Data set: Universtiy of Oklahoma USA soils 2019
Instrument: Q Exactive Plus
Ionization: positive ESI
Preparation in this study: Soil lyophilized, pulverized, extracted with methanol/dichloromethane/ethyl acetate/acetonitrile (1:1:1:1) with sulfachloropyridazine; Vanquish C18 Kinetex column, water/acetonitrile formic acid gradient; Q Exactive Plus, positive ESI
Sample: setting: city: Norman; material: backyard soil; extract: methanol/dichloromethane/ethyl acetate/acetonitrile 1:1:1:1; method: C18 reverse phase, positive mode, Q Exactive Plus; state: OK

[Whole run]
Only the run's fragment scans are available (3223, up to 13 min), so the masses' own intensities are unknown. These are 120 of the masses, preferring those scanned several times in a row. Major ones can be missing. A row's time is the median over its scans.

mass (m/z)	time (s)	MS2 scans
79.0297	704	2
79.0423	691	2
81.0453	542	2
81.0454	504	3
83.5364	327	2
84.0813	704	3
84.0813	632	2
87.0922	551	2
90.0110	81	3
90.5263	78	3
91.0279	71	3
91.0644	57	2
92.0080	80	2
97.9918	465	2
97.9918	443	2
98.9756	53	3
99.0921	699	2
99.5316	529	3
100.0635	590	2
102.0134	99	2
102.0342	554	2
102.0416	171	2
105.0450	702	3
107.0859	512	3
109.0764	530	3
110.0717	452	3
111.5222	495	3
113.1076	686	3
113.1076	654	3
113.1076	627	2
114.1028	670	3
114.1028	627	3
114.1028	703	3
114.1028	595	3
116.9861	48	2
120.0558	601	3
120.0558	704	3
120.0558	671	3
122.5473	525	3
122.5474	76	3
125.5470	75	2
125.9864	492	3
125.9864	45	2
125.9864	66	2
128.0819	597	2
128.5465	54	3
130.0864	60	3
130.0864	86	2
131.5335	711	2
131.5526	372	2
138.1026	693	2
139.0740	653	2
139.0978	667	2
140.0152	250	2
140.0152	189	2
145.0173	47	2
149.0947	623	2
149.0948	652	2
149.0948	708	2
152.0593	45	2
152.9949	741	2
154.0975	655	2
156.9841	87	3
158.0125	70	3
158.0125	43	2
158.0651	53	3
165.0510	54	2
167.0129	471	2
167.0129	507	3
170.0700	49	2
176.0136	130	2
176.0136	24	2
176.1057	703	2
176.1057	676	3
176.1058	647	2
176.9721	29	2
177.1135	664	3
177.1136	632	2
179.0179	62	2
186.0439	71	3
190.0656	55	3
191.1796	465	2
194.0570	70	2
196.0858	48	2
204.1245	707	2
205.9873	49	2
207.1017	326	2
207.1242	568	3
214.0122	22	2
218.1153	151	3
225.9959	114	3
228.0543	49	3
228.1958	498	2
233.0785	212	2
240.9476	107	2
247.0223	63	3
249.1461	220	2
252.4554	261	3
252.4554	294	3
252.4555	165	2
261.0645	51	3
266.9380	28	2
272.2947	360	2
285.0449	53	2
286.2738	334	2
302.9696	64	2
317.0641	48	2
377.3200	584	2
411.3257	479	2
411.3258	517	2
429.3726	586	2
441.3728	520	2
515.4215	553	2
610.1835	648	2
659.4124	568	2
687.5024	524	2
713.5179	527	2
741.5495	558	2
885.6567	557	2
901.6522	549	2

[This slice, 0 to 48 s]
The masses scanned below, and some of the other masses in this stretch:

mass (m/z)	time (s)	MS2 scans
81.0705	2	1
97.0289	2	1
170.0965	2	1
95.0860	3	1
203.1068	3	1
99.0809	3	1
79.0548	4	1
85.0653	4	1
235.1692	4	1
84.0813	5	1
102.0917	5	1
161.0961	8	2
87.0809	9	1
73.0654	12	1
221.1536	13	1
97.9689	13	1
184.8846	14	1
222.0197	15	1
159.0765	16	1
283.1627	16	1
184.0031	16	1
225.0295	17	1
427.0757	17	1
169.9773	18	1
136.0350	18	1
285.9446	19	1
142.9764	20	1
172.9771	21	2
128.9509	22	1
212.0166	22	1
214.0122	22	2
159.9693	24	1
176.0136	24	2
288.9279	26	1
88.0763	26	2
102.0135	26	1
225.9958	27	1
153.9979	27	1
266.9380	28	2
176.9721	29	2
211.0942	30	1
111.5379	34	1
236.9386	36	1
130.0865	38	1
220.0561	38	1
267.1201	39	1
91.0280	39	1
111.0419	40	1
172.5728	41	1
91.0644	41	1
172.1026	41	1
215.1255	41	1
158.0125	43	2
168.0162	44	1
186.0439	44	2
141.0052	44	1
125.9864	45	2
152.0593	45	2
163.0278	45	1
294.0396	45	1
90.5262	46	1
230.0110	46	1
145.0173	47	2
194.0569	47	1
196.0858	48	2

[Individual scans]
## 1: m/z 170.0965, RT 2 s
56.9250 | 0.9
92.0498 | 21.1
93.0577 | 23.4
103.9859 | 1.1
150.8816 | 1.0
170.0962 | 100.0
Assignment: Ion formula C12H12N+; adduct and structure open. Confidence 1.00.
Peak formulas, by exact mass: 170.0962 C12H12N+ precursor; 93.0577 C6H7N+•; 92.0498 C6H6N+ (loss of C6H6)

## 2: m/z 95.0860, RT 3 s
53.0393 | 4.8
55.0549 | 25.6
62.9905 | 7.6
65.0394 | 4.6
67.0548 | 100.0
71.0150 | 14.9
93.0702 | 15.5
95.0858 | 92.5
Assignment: Ion formula C7H11+; adduct and structure open. Confidence 1.00.
Peak formulas, by exact mass: 95.0858 C7H11+ precursor; 67.0548 C5H7+ (loss of C2H4); 65.0394 C5H5+ (loss of C2H6); 55.0549 C4H7+ (loss of C3H4); 53.0393 C4H5+ (loss of C3H6)
Structure candidates for C7H12O [M+H-H2O]+, most likely first: 13% 2E,4Z-Heptadien-1-ol, CCC=CC=CCO; 87% other

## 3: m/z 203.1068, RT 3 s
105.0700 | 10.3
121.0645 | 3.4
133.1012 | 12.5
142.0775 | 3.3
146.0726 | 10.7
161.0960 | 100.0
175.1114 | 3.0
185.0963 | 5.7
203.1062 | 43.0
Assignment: Ion formula C13H15O2+; adduct and structure open. Confidence 1.00.
Peak formulas, by exact mass: 203.1062 C13H15O2+ precursor; 185.0963 C13H13O+ (loss of H2O); 161.0960 C11H13O+ (loss of C2H2O); 146.0726 C10H10O+•; 133.1012 C10H13+ (loss of C3H2O2); 105.0700 C8H9+ (loss of C5H6O2)

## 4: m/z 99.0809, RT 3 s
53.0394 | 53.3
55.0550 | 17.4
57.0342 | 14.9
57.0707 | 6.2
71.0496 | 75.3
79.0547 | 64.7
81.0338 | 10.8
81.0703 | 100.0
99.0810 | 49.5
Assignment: C6H11O+; most likely C6H10O as [M+H]+. No structure assigned. Confidence 0.97.
Peak formulas, by exact mass: 99.0810 C6H11O+ precursor; 81.0703 C6H9+ (loss of H2O); 71.0496 C4H7O+ (loss of C2H4); 57.0707 C4H9+ (loss of C2H2O); 57.0342 C3H5O+ (loss of C3H6); 55.0550 C4H7+ (loss of C2H4O); 53.0394 C4H5+ (loss of C2H6O)
Structure candidates for C6H10O [M+H]+, most likely first: 32% hexenal, CCCC=CC=O; 13% Cyclohexanone, O=C1CCCCC1; 4% 4-hexen-3-one, CC=CC(=O)CC; 51% other

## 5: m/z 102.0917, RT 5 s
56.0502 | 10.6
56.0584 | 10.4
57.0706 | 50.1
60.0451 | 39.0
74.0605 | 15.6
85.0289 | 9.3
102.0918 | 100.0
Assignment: Ion formula C5H12NO+; adduct and structure open. Confidence 1.00.
Peak formulas, by exact mass: 102.0918 C5H12NO+ precursor; 74.0605 C3H8NO+ (loss of C2H4); 60.0451 C2H6NO+ (loss of C3H6); 57.0706 C4H9+ (loss of CH3NO); 56.0502 C3H6N+ (loss of C2H6O)

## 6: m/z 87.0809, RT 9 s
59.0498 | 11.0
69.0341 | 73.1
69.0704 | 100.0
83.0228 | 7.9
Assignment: C5H11O+; most likely C5H10O as [M+H]+. No structure assigned. Confidence 0.94. Class: Organooxygen compounds.
Peak formulas, by exact mass: 69.0704 C5H9+ (loss of H2O); 59.0498 C3H7O+ (loss of C2H4)
Structure candidates for C5H10O [M+H]+, most likely first: 36% 2-methyl-3-buten-2-ol, C=CC(C)(C)O; 8% Cyclopentanol, OC1CCCC1; 3% 2-Pentanone, CCCC(C)=O; 3% Isovaleraldehyde, CC(C)CC=O; 3% 2-methylbutanal, CCC(C)C=O; 47% other

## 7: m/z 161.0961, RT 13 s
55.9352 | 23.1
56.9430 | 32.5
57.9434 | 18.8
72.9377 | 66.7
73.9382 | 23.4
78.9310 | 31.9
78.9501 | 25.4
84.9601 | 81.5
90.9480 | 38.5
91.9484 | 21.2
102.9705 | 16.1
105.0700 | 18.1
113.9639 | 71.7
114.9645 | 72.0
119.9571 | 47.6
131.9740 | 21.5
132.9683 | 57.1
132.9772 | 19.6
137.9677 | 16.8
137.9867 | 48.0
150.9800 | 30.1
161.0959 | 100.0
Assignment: Likely inorganic or metal-containing ion. Confidence 0.80.

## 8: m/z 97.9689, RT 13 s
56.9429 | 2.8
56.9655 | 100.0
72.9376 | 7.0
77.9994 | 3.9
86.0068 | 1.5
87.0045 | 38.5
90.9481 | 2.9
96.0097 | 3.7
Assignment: Likely inorganic or metal-containing ion. Confidence 0.80.

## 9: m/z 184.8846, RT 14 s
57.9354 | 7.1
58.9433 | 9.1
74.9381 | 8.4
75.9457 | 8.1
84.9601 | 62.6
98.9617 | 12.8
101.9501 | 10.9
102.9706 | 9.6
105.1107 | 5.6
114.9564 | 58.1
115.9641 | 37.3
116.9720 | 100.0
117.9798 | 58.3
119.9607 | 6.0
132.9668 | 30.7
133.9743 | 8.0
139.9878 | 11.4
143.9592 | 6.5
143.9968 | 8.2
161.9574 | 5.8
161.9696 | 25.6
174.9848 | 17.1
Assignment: Likely inorganic or metal-containing ion. Confidence 0.80.

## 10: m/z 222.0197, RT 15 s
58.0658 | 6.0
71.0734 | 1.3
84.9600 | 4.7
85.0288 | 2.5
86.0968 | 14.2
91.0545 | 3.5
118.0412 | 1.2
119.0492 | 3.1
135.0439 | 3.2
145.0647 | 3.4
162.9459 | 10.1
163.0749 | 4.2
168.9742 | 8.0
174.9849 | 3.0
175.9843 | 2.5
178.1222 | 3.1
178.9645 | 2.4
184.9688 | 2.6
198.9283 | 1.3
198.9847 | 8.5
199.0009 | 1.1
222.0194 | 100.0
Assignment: Best ion formula, uncertain: C5H13KNO4S+. This spectrum alone may not be enough to confirm it.

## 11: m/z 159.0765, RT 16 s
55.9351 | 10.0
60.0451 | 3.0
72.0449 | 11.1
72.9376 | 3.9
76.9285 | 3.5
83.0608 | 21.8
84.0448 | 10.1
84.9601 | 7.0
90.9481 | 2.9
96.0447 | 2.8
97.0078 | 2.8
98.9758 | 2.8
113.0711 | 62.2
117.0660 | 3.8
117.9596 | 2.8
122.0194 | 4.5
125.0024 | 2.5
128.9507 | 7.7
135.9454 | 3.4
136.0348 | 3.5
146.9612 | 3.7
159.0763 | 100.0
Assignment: [M+H]+ of C6H10N2O3; best candidate, uncertain: 5-hydroxyectoine, CC1=NC(C(=O)O)C(O)CN1. Confidence 0.55. Class: Carboxylic acids and derivatives.
Peak formulas, by exact mass: 159.0763 C6H11N2O3+ precursor; 117.0660 C4H9N2O2+ (loss of C2H2O); 113.0711 C5H9N2O+ (loss of CH2O2); 96.0447 C5H6NO+ (loss of CH5NO2); 84.0448 C4H6NO+ (loss of C2H5NO2); 83.0608 C4H7N2+ (loss of C2H4O3); 72.0449 C3H6NO+ (loss of C3H5NO2); 60.0451 C2H6NO+ (loss of C4H5NO2)
Structure candidates for C6H10N2O3 [M+H]+, most likely first: 55% 5-hydroxyectoine, CC1=NC(C(=O)O)C(O)CN1; 45% other

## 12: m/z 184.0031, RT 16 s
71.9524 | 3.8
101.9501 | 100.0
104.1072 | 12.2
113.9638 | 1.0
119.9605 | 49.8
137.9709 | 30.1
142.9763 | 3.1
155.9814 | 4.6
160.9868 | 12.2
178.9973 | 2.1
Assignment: Likely inorganic or metal-containing ion. Confidence 0.80.

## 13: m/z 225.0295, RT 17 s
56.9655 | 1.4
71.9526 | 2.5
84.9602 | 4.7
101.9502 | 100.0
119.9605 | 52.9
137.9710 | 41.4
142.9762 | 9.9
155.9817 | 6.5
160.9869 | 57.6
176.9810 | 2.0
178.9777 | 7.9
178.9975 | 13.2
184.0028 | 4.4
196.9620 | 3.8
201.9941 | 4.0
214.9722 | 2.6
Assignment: Likely inorganic or metal-containing ion. Confidence 0.80.

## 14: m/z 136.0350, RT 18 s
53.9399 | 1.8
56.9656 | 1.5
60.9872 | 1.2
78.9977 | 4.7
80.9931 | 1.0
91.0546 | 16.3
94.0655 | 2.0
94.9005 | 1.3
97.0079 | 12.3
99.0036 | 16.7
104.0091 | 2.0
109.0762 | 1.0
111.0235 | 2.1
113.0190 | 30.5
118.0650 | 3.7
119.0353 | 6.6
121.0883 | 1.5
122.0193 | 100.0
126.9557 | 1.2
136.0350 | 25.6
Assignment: Small ions: 91.0546 C7H7+. Often a marker: 91.0546 (benzyl or tropylium); isomers are possible.

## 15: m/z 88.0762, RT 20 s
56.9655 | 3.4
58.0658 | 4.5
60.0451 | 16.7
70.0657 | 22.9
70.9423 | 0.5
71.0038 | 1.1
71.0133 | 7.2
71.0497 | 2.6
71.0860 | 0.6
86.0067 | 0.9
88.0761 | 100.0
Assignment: C4H10NO+; most likely C4H9NO as [M+H]+. No structure assigned. Confidence 0.91.
Peak formulas, by exact mass: 88.0761 C4H10NO+ precursor; 71.0497 C4H7O+ (loss of NH3); 70.0657 C4H8N+ (loss of H2O); 60.0451 C2H6NO+ (loss of C2H4); 58.0658 C3H8N+ (loss of CH2O)
Structure candidates for C4H9NO [M+H]+, most likely first: 43% N-ethylacetamide, CCNC(C)=O; 6% 3-methylazetidin-2-ol, CC1CNC1O; 6% 1-methylazetidin-2-ol, CN1CCC1O; 4% 2-methylazetidin-2-ol, CC1(O)CCN1; 41% other

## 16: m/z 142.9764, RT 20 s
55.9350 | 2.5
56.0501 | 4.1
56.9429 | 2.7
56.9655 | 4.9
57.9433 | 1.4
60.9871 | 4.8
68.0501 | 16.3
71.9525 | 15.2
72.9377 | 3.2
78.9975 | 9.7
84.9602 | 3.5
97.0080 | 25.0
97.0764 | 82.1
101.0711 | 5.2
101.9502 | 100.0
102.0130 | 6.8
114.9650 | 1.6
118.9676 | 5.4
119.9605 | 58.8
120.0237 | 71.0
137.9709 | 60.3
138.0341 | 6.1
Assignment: Probably not a sample metabolite as such: calcium adduct ion, CaC2H3N2O3+. Confidence 0.77.

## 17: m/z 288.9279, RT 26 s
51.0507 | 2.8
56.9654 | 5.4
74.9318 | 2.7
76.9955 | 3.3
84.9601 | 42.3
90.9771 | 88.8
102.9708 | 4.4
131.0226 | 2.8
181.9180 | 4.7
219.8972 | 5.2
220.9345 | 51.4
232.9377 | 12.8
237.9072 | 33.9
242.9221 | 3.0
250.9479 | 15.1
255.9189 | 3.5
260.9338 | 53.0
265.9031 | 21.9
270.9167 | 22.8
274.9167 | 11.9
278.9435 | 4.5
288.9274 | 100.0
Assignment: Likely inorganic or metal-containing ion. Confidence 0.80.

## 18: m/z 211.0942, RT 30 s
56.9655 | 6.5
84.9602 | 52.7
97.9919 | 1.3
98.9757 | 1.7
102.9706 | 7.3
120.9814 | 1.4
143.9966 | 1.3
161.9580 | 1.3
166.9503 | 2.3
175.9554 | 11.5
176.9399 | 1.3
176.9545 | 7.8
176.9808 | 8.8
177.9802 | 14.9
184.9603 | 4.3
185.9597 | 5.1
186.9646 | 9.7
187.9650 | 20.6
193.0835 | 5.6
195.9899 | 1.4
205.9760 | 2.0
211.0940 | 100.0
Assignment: Likely inorganic or metal-containing ion. Confidence 0.80.

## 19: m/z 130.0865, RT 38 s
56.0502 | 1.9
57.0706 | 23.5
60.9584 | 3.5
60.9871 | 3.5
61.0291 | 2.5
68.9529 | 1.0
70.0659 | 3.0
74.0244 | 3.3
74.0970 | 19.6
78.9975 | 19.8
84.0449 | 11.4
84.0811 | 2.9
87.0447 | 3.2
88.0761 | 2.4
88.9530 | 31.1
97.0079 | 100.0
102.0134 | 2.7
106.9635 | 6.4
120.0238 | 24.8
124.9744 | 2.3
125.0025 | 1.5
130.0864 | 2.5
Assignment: Best ion formula, uncertain: C6H12NO2+. Some main peaks are unassigned, so the spectrum may be mixed.

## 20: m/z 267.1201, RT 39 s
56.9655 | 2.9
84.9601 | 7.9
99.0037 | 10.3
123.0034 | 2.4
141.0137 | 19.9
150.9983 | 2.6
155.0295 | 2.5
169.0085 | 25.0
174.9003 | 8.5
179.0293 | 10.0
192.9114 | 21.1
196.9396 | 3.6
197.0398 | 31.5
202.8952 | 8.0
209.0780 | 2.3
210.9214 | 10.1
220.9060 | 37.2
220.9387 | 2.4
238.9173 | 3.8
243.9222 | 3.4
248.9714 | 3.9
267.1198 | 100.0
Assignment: Best ion formula, uncertain: C12H20NaO5+. This spectrum alone may not be enough to confirm it. Some main peaks are unassigned, so the spectrum may be mixed.

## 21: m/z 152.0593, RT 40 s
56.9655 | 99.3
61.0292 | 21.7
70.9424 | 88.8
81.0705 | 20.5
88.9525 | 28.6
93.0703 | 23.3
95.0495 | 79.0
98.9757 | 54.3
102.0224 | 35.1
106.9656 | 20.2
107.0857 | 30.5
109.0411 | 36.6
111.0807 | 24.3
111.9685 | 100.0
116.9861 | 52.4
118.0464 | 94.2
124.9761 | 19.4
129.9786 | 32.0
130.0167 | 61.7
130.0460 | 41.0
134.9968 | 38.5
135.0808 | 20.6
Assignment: Small ions: 95.0495 C6H7O+.

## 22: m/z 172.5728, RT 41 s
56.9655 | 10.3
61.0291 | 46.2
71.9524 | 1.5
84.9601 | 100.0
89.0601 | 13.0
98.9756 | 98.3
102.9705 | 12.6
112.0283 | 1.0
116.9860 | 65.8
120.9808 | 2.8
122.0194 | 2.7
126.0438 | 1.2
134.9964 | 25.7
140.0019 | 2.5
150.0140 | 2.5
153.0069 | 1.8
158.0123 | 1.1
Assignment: Likely inorganic or metal-containing ion. A better scan would help confirm this. Confidence 0.78.

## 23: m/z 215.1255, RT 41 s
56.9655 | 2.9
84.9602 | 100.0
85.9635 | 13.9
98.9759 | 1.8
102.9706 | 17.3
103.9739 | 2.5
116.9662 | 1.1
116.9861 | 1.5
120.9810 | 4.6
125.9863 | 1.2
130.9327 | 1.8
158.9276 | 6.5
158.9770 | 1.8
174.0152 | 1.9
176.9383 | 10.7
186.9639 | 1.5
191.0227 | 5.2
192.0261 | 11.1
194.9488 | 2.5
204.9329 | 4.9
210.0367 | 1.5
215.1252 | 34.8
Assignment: Likely inorganic or metal-containing ion. Confidence 0.80.

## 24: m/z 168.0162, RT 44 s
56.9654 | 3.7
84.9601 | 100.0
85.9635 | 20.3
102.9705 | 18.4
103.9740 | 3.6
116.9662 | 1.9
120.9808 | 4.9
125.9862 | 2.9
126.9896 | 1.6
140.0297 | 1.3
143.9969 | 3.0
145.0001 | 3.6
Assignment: Likely inorganic or metal-containing ion. Confidence 0.80.

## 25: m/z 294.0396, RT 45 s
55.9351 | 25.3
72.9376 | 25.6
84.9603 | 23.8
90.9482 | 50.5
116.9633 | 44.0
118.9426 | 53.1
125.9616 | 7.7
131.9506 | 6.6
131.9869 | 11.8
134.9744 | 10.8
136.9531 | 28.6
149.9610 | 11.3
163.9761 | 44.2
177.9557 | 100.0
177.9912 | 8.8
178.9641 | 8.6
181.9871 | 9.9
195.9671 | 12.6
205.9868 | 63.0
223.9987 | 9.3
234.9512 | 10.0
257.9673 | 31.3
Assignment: Likely inorganic or metal-containing ion. Confidence 0.80.

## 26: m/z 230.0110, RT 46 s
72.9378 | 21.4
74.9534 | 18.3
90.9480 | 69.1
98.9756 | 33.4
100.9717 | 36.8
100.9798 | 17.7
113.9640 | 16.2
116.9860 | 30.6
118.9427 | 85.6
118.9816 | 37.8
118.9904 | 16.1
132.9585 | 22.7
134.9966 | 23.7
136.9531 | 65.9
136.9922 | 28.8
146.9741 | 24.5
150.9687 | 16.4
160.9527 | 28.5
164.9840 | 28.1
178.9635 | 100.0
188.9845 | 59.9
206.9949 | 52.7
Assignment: Likely inorganic or metal-containing ion. Confidence 0.80.

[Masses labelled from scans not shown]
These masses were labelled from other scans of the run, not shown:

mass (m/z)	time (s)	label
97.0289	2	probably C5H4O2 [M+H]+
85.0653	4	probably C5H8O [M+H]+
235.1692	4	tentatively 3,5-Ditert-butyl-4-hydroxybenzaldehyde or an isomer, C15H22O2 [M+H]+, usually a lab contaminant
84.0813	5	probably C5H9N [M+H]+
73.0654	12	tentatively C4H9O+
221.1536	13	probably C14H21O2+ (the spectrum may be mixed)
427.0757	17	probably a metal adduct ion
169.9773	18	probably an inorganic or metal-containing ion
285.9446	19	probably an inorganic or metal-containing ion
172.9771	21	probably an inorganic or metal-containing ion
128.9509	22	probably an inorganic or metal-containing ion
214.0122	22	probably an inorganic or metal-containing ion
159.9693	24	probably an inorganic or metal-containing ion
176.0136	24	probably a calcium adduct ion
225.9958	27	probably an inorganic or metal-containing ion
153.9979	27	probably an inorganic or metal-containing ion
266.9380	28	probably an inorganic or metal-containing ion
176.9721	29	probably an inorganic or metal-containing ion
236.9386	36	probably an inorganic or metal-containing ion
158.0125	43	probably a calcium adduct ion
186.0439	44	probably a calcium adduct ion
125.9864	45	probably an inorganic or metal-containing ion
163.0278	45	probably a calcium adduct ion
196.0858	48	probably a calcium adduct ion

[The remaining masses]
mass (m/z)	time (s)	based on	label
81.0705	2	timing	probably [M+H-H2O]+ of the molecule that gives 99.0809 (C6H10O)
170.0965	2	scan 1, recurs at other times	C12H12N+ (perhaps background, or a peak's tail)
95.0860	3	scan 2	C7H11+
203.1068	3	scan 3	C13H15O2+
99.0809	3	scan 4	probably C6H10O [M+H]+
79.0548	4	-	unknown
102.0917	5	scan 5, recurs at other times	C5H12NO+ (perhaps background, or a peak's tail)
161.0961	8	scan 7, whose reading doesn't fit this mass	unknown
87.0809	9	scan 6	probably C5H10O [M+H]+
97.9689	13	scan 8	probably an inorganic or metal-containing ion
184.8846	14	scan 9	probably an inorganic or metal-containing ion
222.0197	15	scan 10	tentatively C5H13KNO4S+
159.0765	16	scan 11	tentatively 5-hydroxyectoine, C6H10N2O3 [M+H]+
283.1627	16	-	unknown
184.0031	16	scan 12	probably an inorganic or metal-containing ion
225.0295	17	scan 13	probably an inorganic or metal-containing ion
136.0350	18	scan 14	unknown
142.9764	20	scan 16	probably a calcium adduct ion
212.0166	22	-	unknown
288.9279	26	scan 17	probably an inorganic or metal-containing ion
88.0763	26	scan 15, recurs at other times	probably C4H9NO [M+H]+ (perhaps background, or a peak's tail)
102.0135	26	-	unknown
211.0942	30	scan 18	probably an inorganic or metal-containing ion
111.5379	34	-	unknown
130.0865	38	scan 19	tentatively C6H12NO2+ (the spectrum may be mixed)
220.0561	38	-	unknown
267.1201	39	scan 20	tentatively C12H20NaO5+ (the spectrum may be mixed)
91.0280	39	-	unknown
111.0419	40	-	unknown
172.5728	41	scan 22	probably an inorganic or metal-containing ion
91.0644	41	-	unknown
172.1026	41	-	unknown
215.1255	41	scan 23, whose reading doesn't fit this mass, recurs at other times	unknown (perhaps background, or a peak's tail)
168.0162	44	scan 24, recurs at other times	probably an inorganic or metal-containing ion (perhaps background, or a peak's tail)
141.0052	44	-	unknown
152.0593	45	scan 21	unknown
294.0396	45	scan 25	probably an inorganic or metal-containing ion
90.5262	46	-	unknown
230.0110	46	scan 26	probably an inorganic or metal-containing ion
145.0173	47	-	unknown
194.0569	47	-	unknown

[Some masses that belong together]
- At 3 s, 2 masses probably come from one molecule, C6H10O: 99.0809 [M+H]+ and 81.0705 [M+H-H2O]+.